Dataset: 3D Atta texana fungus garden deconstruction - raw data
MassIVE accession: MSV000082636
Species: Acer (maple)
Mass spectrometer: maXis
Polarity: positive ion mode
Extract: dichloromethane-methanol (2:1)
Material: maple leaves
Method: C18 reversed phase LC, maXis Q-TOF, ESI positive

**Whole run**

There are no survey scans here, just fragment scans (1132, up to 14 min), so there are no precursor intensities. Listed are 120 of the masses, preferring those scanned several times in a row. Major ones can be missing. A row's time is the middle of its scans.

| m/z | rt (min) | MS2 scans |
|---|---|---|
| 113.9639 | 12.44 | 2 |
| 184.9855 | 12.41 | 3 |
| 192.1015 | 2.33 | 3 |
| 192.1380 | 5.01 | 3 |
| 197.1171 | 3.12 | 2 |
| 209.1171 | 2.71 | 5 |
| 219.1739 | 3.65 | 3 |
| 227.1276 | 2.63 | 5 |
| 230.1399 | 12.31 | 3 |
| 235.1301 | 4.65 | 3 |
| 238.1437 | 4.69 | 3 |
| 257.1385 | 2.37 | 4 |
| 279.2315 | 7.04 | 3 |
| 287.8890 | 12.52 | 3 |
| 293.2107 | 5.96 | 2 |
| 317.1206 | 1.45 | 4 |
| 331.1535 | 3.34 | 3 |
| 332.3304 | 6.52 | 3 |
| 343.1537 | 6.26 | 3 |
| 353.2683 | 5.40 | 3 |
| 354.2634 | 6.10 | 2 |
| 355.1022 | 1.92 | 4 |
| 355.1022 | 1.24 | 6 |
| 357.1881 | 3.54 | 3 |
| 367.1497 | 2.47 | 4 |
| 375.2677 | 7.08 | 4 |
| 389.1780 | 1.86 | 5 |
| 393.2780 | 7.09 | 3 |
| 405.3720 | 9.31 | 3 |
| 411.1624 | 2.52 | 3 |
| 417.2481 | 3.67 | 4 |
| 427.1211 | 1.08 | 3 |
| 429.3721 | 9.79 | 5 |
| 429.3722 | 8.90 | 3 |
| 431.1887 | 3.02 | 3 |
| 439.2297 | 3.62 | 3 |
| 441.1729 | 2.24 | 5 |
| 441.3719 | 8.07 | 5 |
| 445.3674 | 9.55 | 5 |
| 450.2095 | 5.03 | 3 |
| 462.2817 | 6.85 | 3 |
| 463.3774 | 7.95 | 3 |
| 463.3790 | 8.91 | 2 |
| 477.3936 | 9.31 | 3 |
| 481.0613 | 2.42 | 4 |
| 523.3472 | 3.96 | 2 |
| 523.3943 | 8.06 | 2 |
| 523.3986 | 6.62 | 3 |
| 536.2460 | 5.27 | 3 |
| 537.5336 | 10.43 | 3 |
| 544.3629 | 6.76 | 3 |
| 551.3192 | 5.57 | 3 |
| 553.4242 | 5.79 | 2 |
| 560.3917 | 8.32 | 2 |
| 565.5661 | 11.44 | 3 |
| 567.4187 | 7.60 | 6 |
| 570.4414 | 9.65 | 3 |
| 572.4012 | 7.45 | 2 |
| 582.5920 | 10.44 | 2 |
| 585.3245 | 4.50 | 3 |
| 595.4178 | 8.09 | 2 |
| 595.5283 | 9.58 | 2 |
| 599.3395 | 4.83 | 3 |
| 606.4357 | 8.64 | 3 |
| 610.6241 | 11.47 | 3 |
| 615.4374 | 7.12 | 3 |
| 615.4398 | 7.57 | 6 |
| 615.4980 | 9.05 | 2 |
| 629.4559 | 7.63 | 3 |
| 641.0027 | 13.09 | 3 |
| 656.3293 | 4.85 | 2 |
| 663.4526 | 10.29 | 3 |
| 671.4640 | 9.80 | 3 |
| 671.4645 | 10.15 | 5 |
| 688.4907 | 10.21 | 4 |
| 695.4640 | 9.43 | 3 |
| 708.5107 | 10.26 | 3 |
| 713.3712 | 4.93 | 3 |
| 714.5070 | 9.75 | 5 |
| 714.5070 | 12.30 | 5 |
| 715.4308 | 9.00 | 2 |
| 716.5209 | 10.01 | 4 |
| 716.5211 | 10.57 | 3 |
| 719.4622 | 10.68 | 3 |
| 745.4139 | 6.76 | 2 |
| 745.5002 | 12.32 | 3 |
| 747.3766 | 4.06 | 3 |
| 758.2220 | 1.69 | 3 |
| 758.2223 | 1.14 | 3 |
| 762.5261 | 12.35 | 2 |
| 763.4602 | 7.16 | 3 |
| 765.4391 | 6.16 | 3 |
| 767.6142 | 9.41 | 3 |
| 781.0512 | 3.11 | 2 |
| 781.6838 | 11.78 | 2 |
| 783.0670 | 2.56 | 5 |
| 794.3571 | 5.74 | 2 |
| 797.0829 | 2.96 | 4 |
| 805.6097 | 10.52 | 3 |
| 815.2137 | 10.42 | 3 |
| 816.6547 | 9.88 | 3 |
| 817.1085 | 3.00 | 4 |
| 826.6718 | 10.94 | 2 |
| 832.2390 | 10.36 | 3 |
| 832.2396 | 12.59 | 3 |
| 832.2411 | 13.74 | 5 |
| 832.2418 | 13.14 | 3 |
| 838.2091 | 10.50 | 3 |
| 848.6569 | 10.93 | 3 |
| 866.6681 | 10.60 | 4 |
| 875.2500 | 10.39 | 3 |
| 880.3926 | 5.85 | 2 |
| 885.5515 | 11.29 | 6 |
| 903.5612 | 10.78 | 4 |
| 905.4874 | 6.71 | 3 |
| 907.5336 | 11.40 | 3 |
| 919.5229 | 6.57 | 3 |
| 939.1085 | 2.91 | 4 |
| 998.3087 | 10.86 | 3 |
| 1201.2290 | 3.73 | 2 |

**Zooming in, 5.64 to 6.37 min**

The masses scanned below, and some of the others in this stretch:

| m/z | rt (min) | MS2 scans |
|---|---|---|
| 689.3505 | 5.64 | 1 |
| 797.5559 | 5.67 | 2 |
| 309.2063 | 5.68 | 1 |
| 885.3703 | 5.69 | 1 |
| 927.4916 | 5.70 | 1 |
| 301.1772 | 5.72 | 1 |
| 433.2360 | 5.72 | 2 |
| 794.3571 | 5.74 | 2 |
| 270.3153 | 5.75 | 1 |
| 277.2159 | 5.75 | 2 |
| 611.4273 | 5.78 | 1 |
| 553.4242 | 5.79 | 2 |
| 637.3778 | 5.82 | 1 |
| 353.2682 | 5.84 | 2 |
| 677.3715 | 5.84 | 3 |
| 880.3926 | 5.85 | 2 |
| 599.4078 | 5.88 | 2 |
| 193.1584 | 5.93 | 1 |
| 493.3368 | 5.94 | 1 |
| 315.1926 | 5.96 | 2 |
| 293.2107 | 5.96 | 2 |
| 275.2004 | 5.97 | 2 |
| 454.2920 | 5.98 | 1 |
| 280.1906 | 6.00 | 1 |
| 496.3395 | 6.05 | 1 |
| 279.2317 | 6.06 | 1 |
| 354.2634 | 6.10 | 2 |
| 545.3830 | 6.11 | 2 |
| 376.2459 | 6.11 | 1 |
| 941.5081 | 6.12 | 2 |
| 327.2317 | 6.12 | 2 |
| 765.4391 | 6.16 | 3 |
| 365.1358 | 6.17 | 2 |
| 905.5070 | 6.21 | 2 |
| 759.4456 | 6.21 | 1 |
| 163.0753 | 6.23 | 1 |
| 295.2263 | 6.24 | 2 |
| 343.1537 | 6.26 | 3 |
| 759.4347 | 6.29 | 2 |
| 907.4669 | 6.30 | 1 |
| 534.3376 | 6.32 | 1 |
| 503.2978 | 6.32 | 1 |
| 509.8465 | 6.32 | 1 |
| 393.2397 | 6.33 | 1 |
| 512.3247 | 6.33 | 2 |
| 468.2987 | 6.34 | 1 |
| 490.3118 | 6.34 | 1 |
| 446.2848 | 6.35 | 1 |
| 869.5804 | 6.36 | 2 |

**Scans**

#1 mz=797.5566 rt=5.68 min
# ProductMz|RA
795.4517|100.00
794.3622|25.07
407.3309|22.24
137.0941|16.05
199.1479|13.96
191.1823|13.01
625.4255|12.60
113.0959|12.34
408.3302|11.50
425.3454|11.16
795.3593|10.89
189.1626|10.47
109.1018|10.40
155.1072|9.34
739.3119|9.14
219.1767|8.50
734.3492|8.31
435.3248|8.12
By mass alone: 155.1072 C9H15O2+, 109.1018 C8H13+. Formula: undetermined. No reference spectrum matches.

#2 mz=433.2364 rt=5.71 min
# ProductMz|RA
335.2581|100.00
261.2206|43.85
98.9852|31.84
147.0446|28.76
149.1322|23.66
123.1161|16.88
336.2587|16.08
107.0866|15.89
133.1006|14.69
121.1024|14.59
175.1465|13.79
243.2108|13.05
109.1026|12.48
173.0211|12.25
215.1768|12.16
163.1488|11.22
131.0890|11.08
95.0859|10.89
Ion C21H38O7P+, likely [M+H]+ of C21H37O7P; structure open. Estimated probability 0.78. Class: Glycerophospholipids.
Annotated peaks:
  95.0859 C7H11+
  123.1161 C9H15+
  133.1006 C10H13+
  147.0446 C9H7O2+
  149.1322 C11H17+
  163.1488 C12H19+
  173.0211 C3H10O6P+
  243.2108 C18H27+
  261.2206 C18H29O+
  335.2581 C21H35O3+

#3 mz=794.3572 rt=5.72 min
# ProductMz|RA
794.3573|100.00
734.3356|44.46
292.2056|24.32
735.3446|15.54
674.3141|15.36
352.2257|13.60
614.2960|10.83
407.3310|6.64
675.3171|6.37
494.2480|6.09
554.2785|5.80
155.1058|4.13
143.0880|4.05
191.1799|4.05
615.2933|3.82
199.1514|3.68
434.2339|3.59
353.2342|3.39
Losses from the precursor: C2H4O2 to 734.3356, C6H12O6 to 614.2960. Formula: undetermined. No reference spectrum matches.

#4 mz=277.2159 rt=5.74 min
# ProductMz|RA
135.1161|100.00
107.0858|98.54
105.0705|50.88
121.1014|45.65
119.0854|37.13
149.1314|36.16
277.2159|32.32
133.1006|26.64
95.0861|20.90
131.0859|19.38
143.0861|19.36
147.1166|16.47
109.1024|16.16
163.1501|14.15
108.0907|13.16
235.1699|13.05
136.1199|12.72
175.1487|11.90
Ion formula C18H29O2+; adduct and structure open. Estimated probability 1.00.
Annotated peaks:
  95.0861 C7H11+
  105.0705 C8H9+
  107.0858 C8H11+
  119.0854 C9H11+
  121.1014 C9H13+
  131.0859 C10H11+
  133.1006 C10H13+
  135.1161 C10H15+
  143.0861 C11H11+
  147.1166 C11H15+
  149.1314 C11H17+
  175.1487 C13H19+
  235.1699 C15H23O2+
  277.2159 C18H29O2+ precursor

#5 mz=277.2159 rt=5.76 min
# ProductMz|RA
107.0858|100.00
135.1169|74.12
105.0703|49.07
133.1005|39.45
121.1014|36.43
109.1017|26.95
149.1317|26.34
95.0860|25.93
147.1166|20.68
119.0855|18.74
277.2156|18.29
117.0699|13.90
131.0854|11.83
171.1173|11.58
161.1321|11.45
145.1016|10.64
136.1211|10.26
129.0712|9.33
Ion formula C18H29O2+; adduct and structure open. Estimated probability 1.00.
Annotated peaks:
  95.0860 C7H11+
  105.0703 C8H9+
  107.0858 C8H11+
  109.1017 C8H13+
  117.0699 C9H9+
  119.0855 C9H11+
  121.1014 C9H13+
  131.0854 C10H11+
  133.1005 C10H13+
  135.1169 C10H15+
  145.1016 C11H13+
  147.1166 C11H15+
  149.1317 C11H17+
  161.1321 C12H17+
  277.2156 C18H29O2+ precursor

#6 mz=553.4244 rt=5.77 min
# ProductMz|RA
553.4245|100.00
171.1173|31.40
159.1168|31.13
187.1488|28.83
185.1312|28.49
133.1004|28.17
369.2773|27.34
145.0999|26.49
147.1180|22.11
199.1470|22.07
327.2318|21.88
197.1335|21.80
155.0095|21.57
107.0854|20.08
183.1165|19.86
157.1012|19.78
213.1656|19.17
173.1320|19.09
Ion formula probably C36H57O4+. Estimated probability 0.69.
Annotated peaks:
  107.0854 C8H11+
  133.1004 C10H13+
  157.1012 C12H13+
  159.1168 C12H15+
  171.1173 C13H15+
  173.1320 C13H17+
  183.1165 C14H15+
  187.1488 C14H19+
  199.1470 C15H19+
  327.2318 C22H31O2+
  369.2773 C25H37O2+
  553.4245 C36H57O4+ precursor

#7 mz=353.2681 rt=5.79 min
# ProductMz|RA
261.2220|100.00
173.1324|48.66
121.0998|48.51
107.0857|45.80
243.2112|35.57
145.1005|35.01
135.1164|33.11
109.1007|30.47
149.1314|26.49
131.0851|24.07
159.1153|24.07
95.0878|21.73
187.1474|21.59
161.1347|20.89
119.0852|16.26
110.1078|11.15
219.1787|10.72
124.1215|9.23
Probably MG 18:3, C21H36O4, as [M+H]+. Estimated probability 0.82.
Annotated peaks:
  107.0857 C8H11+
  109.1007 C8H13+
  119.0852 C9H11+
  131.0851 C10H11+
  135.1164 C10H15+
  145.1005 C11H13+
  149.1314 C11H17+
  173.1324 C13H17+
  187.1474 C14H19+
  243.2112 C18H27+
  261.2220 C18H29O+

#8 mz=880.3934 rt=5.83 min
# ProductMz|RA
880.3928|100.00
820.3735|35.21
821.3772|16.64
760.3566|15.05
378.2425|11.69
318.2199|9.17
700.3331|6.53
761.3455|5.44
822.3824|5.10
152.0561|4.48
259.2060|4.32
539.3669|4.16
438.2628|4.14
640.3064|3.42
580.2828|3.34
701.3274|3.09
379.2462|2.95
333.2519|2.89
Losses from the precursor: C2H4O2 to 820.3735, C6H12O6 to 700.3331. Formula: undetermined. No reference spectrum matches.

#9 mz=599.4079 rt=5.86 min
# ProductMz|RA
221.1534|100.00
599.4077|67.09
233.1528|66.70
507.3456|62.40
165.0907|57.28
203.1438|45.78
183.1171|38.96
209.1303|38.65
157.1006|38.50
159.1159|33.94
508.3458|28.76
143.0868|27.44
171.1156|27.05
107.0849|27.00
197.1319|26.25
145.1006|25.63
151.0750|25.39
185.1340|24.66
Ion formula C40H55O4+; adduct and structure open. Estimated probability 0.95.
Annotated peaks:
  107.0849 C8H11+
  145.1006 C11H13+
  151.0750 C9H11O2+
  157.1006 C12H13+
  159.1159 C12H15+
  165.0907 C10H13O2+
  183.1171 C14H15+
  197.1319 C15H17+
  203.1438 C14H19O+
  221.1534 C14H21O2+
  233.1528 C15H21O2+
  507.3456 C33H47O4+
  599.4077 C40H55O4+ precursor

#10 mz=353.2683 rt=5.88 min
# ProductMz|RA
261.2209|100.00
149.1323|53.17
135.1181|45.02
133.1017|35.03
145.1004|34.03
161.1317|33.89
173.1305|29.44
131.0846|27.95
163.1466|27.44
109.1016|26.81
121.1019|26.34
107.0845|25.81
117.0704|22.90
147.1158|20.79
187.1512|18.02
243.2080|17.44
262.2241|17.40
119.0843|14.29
Probably MG 18:3, C21H36O4, as [M+H]+. Estimated probability 0.82.
Annotated peaks:
  107.0845 C8H11+
  109.1016 C8H13+
  117.0704 C9H9+
  121.1019 C9H13+
  131.0846 C10H11+
  133.1017 C10H13+
  145.1004 C11H13+
  147.1158 C11H15+
  149.1323 C11H17+
  161.1317 C12H17+
  261.2209 C18H29O+

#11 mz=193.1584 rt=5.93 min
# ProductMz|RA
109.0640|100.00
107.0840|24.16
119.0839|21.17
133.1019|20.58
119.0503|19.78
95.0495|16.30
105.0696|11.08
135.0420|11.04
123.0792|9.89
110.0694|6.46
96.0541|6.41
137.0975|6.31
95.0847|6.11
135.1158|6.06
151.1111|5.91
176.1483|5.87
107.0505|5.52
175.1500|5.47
Ion C13H21O+, likely [M+H]+ of C13H20O; structure open. Estimated probability 0.90.
Annotated peaks:
  95.0495 C6H7O+
  95.0847 C7H11+
  105.0696 C8H9+
  109.0640 C7H9O+
  133.1019 C10H13+
  135.1158 C10H15+
  151.1111 C10H15O+

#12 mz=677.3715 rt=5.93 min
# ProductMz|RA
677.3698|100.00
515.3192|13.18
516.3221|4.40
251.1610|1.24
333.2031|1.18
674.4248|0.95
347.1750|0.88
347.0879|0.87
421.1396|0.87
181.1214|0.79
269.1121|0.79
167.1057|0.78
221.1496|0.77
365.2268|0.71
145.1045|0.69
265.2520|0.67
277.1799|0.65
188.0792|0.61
Ion formula probably C31H58NaO14+.
Annotated peaks:
  167.1057 C10H15O2+
  181.1214 C11H17O2+
  251.1610 C13H24NaO3+
  265.2520 C18H33O+
  277.1799 C17H25O3+
  333.2031 C18H30NaO4+
  365.2268 C28H29+
  515.3192 C25H48NaO9+
  677.3698 C31H58NaO14+ precursor

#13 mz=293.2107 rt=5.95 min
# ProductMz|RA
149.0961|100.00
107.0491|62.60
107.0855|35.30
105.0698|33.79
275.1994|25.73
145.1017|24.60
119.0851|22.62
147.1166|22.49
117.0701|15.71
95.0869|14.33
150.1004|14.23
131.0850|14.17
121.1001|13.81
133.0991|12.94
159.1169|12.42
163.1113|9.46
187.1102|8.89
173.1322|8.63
Ion formula C18H29O3+; adduct and structure open. Estimated probability 1.00.
Annotated peaks:
  105.0698 C8H9+
  107.0491 C7H7O+
  107.0855 C8H11+
  117.0701 C9H9+
  119.0851 C9H11+
  131.0850 C10H11+
  145.1017 C11H13+
  147.1166 C11H15+
  149.0961 C10H13O+
  159.1169 C12H15+
  163.1113 C11H15O+
  173.1322 C13H17+
  275.1994 C18H27O2+

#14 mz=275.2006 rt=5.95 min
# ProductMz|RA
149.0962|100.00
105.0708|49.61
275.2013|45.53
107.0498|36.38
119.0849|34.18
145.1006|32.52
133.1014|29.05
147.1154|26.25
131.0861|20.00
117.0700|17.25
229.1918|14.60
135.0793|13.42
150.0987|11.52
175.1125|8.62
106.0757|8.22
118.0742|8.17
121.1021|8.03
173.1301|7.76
Ion formula C18H27O2+; adduct and structure open. Estimated probability 1.00.
Annotated peaks:
  105.0708 C8H9+
  107.0498 C7H7O+
  117.0700 C9H9+
  119.0849 C9H11+
  131.0861 C10H11+
  133.1014 C10H13+
  145.1006 C11H13+
  149.0962 C10H13O+
  175.1125 C12H15O+
  275.2013 C18H27O2+ precursor

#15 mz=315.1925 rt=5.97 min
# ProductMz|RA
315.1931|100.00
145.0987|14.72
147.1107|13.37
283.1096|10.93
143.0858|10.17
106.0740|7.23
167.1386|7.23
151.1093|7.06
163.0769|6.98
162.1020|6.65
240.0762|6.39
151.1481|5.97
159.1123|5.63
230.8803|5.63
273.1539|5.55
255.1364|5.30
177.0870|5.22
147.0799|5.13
Ion formula C18H28NaO3+; adduct and structure open. This ion alone may not settle the call.

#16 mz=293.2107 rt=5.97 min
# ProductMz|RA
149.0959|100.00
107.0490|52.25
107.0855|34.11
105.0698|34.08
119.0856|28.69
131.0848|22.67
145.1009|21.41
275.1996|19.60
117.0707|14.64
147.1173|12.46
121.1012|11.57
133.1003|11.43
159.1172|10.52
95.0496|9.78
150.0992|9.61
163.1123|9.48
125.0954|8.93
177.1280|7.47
Ion formula C18H29O3+; adduct and structure open. Estimated probability 1.00.
Annotated peaks:
  95.0496 C6H7O+
  105.0698 C8H9+
  107.0490 C7H7O+
  107.0855 C8H11+
  117.0707 C9H9+
  119.0856 C9H11+
  121.1012 C9H13+
  125.0954 C8H13O+
  131.0848 C10H11+
  133.1003 C10H13+
  145.1009 C11H13+
  147.1173 C11H15+
  149.0959 C10H13O+
  159.1172 C12H15+
  163.1123 C11H15O+
  177.1280 C12H17O+
  275.1996 C18H27O2+

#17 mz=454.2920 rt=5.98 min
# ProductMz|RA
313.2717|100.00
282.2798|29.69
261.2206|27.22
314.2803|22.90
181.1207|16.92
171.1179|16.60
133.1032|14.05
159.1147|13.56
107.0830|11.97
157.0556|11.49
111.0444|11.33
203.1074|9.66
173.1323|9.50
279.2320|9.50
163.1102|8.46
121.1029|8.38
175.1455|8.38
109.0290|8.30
Fragments are those of a lysophosphatidylethanolamine. Mass fits LPE 16:0, C21H44NO7P, as [M+H]+.
Annotated peaks:
  109.0290 C6H5O2+
  111.0444 C6H7O2+
  173.1323 C13H17+
  203.1074 C13H15O2+
  261.2206 C18H29O+
  279.2320 C18H31O2+
  282.2798 C18H36NO+

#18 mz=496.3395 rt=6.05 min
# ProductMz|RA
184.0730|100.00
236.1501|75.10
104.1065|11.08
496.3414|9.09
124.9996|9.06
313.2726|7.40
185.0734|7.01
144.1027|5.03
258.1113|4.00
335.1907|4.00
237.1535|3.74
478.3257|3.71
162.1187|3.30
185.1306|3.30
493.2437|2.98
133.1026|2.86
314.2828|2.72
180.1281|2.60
Lipid: LPC 16:0 (C24H50NO7P, [M+H]+).
Annotated peaks:
  104.1065 C5H14NO+
  124.9996 C2H6O4P+
  144.1027 C7H14NO2+
  184.0730 C5H15NO4P+
  313.2726 C19H37O3+
  496.3414 C24H51NO7P+ precursor

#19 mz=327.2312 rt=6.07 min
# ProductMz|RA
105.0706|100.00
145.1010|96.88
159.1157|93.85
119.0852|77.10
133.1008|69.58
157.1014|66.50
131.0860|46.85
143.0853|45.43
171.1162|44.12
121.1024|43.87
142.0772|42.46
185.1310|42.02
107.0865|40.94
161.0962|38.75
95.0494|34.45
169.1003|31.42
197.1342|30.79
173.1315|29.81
Ion formula C22H31O2+; adduct and structure open. Estimated probability 0.98.
Annotated peaks:
  95.0494 C6H7O+
  105.0706 C8H9+
  119.0852 C9H11+
  131.0860 C10H11+
  133.1008 C10H13+
  142.0772 C11H10+•
  143.0853 C11H11+
  145.1010 C11H13+
  157.1014 C12H13+
  161.0962 C11H13O+
  169.1003 C13H13+
  171.1162 C13H15+
  173.1315 C13H17+
Possible structures for C22H30O2 [M+H]+ (probability):
  2-Hydroxydesogestrel, C#CC1(O)CCC2C3CCC4=CCC(O)CC4C3C(=C)CC21CC: 0.08
  3b-Hydroxydesogestrel, C#CC1(O)CCC2C3CCC4=CC(O)CCC4C3C(=C)CC21CC: 0.07
  Anordiol, C#CC1(O)CC2CCC3C(CCC4(C)C3CCC4(O)C#C)C2(C)C1: 0.05
  something else: 0.80

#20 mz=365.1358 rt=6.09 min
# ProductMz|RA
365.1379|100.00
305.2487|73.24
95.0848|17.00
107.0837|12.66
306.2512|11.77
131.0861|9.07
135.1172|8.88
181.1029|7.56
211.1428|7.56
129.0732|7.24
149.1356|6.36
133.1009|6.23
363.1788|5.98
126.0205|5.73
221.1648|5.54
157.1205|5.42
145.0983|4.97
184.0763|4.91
Ion formula probably C20H22NaO5+.

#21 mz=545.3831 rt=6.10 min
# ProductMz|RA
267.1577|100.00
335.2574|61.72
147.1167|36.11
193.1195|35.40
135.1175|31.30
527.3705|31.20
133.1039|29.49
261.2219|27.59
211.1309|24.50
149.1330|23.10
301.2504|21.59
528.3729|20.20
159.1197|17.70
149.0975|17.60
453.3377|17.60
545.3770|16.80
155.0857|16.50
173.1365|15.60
Ion formula probably C33H53O6+. Estimated probability 0.89.
Annotated peaks:
  135.1175 C10H15+
  147.1167 C11H15+
  149.1330 C11H17+
  155.0857 C12H11+
  261.2219 C18H29O+
  267.1577 C15H23O4+
  335.2574 C21H35O3+
  453.3377 C30H45O3+
  527.3705 C33H51O5+
  545.3770 C33H53O6+ precursor

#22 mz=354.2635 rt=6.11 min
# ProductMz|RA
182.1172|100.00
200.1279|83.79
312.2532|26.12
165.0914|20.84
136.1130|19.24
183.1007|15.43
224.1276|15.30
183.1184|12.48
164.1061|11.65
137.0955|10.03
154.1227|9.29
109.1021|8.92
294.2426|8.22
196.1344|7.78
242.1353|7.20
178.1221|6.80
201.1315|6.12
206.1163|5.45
Ion formula C20H36NO4+; adduct and structure open. Estimated probability 1.00.
Annotated peaks:
  109.1021 C8H13+
  137.0955 C9H13O+
  154.1227 C9H16NO+
  164.1061 C10H14NO+
  165.0914 C10H13O2+
  178.1221 C11H16NO+
  182.1172 C10H16NO2+
  183.1007 C10H15O3+
  200.1279 C10H18NO3+
  224.1276 C12H18NO3+
  294.2426 C18H32NO2+
  312.2532 C18H34NO3+

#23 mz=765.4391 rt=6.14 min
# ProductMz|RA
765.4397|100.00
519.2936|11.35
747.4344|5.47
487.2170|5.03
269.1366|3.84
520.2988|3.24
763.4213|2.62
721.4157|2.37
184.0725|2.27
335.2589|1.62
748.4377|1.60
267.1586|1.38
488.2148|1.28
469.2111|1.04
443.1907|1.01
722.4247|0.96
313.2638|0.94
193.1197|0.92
Ion C39H66NaO13+, likely [M+Na]+ of C39H66O13; structure open. Estimated probability 0.79.
Annotated peaks:
  193.1197 C10H18NaO2+
  267.1586 C15H23O4+
  269.1366 C12H22NaO5+
  335.2589 C21H35O3+
  765.4397 C39H66NaO13+ precursor

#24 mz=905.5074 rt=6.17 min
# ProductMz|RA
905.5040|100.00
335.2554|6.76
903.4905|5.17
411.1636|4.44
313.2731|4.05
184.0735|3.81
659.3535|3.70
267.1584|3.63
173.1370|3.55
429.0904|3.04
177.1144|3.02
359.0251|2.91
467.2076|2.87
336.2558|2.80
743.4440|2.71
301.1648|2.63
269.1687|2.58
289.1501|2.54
Formula: undetermined. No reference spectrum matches.

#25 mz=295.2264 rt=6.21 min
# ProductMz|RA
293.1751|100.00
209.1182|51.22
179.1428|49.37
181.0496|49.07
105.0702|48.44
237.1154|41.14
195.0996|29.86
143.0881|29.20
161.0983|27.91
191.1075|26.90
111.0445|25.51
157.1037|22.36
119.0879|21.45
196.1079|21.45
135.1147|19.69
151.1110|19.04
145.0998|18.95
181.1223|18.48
Ion C18H31O3+, likely [M+H]+ of C18H30O3; structure open. Some main peaks are unassigned, so the spectrum may be mixed.

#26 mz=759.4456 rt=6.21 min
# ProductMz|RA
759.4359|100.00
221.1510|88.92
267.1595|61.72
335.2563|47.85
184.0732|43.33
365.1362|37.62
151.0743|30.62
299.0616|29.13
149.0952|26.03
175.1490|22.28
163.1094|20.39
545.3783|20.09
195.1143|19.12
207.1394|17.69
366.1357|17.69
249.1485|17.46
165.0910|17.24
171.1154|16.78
Formula: undetermined. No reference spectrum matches.

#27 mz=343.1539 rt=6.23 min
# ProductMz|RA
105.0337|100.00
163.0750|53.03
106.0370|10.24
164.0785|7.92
[M+H]+ of C20H22O5; best candidate, uncertain: Di(propylene glycol) dibenzoate, CC(COCC(C)OC(=O)c1ccccc1)OC(=O)c1ccccc1. Estimated probability 0.51. Class: Benzene and substituted derivatives.
Annotated peaks:
  105.0337 C7H5O+
  163.0750 C10H11O2+
Possible structures for C20H22O5 [M+H]+ (probability):
  Di(propylene glycol) dibenzoate, CC(COCC(C)OC(=O)c1ccccc1)OC(=O)c1ccccc1: 0.51
  2-(2-benzoyloxypropoxy)propyl benzoate, CC(COC(=O)c1ccccc1)OCC(C)OC(=O)c1ccccc1: 0.11
  3-(3-benzoyloxypropoxy)propyl benzoate, O=C(OCCCOCCCOC(=O)c1ccccc1)c1ccccc1: 0.07
  2-(1-benzoyloxypropan-2-yloxy)propyl benzoate, CC(COC(=O)c1ccccc1)OC(C)COC(=O)c1ccccc1: 0.06
  something else: 0.25

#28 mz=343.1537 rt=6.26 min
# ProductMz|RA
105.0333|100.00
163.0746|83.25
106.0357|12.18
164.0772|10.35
[M+H]+ of C20H22O5; best candidate, uncertain: Di(propylene glycol) dibenzoate, CC(COCC(C)OC(=O)c1ccccc1)OC(=O)c1ccccc1. Estimated probability 0.60. Class: Benzene and substituted derivatives.
Annotated peaks:
  105.0333 C7H5O+
  163.0746 C10H11O2+
Possible structures for C20H22O5 [M+H]+ (probability):
  Di(propylene glycol) dibenzoate, CC(COCC(C)OC(=O)c1ccccc1)OC(=O)c1ccccc1: 0.60
  2-(2-benzoyloxypropoxy)propyl benzoate, CC(COC(=O)c1ccccc1)OCC(C)OC(=O)c1ccccc1: 0.11
  3-(3-benzoyloxypropoxy)propyl benzoate, O=C(OCCCOCCCOC(=O)c1ccccc1)c1ccccc1: 0.10
  2-(1-benzoyloxypropan-2-yloxy)propyl benzoate, CC(COC(=O)c1ccccc1)OC(C)COC(=O)c1ccccc1: 0.09
  something else: 0.10

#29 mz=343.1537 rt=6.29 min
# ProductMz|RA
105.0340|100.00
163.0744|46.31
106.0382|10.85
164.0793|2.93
Ion formula C20H23O5+; adduct and structure open. Estimated probability 1.00. Class: Benzene and substituted derivatives.
Annotated peaks:
  105.0340 C7H5O+
  163.0744 C10H11O2+

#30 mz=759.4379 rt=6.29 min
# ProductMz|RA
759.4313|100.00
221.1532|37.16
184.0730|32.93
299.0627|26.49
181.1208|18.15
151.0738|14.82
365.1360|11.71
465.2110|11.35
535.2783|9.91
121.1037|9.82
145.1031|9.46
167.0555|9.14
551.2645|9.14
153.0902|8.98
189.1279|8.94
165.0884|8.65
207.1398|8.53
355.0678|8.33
Formula: undetermined. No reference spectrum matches.

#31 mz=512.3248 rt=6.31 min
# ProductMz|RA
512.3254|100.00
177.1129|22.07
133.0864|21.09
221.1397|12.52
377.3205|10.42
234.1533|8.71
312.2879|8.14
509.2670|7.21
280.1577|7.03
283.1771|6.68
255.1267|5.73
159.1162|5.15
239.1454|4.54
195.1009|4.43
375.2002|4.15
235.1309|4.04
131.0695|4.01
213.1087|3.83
By mass alone: 159.1162 C12H15+, 133.0864 C6H13O3+. Formula: undetermined. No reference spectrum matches.

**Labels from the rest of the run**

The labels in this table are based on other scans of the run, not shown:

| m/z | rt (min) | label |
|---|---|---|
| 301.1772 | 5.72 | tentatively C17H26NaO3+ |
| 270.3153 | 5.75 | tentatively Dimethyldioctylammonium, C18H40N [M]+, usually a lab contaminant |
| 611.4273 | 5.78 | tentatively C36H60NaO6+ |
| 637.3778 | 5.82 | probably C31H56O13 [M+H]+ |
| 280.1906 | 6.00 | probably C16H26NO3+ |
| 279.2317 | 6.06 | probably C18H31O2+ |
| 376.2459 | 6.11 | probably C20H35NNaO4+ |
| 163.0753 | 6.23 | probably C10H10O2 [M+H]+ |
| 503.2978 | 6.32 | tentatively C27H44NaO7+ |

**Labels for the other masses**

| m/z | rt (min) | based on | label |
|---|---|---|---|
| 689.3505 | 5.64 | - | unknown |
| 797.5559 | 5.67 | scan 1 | unknown |
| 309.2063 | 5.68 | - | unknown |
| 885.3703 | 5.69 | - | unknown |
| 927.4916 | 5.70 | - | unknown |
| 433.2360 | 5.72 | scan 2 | probably C21H37O7P [M+H]+ |
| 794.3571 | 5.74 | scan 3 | unknown |
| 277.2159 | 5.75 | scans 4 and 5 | C18H29O2+ |
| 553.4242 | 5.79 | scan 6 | tentatively C36H57O4+ |
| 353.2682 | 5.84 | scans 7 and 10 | likely MG 18:3, C21H36O4 [M+H]+ |
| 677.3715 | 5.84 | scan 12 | tentatively C31H58NaO14+ |
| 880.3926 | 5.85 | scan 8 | unknown |
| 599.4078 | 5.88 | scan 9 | C40H55O4+ |
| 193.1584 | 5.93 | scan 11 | probably C13H20O [M+H]+ |
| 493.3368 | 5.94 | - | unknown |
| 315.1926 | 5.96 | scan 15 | probably C18H28NaO3+ |
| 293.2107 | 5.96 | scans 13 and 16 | C18H29O3+ |
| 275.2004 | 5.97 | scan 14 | C18H27O2+ |
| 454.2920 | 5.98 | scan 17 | LPE 16:0, C21H44NO7P [M+H]+ |
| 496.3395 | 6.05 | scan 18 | LPC 16:0, C24H50NO7P [M+H]+ |
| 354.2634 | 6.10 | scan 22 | C20H36NO4+ |
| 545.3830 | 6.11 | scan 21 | tentatively C33H53O6+ |
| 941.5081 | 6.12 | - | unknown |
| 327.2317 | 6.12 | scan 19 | C22H31O2+ |
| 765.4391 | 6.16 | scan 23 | probably C39H66O13 [M+Na]+ |
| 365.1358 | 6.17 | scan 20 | tentatively C20H22NaO5+ |
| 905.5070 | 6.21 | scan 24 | unknown |
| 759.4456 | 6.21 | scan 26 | unknown |
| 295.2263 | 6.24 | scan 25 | probably C18H30O3 [M+H]+ (the spectrum may be mixed) |
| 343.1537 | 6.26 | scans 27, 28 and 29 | tentatively Di(propylene glycol) dibenzoate, C20H22O5 [M+H]+, usually a lab contaminant |
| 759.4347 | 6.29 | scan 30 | unknown |
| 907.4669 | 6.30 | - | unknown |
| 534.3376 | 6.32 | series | likely an ethoxylated polymer, in a series 44.026 Da apart in neutral mass |
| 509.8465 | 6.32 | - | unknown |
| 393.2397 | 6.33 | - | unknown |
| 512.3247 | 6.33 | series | likely an ethoxylated polymer, in a series 44.026 Da apart in neutral mass |
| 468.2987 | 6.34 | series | likely an ethoxylated polymer, in a series 44.026 Da apart in neutral mass |
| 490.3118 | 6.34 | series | likely an ethoxylated polymer, in a series 44.026 Da apart in neutral mass |
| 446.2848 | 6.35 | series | likely an ethoxylated polymer, in a series 44.026 Da apart in neutral mass |
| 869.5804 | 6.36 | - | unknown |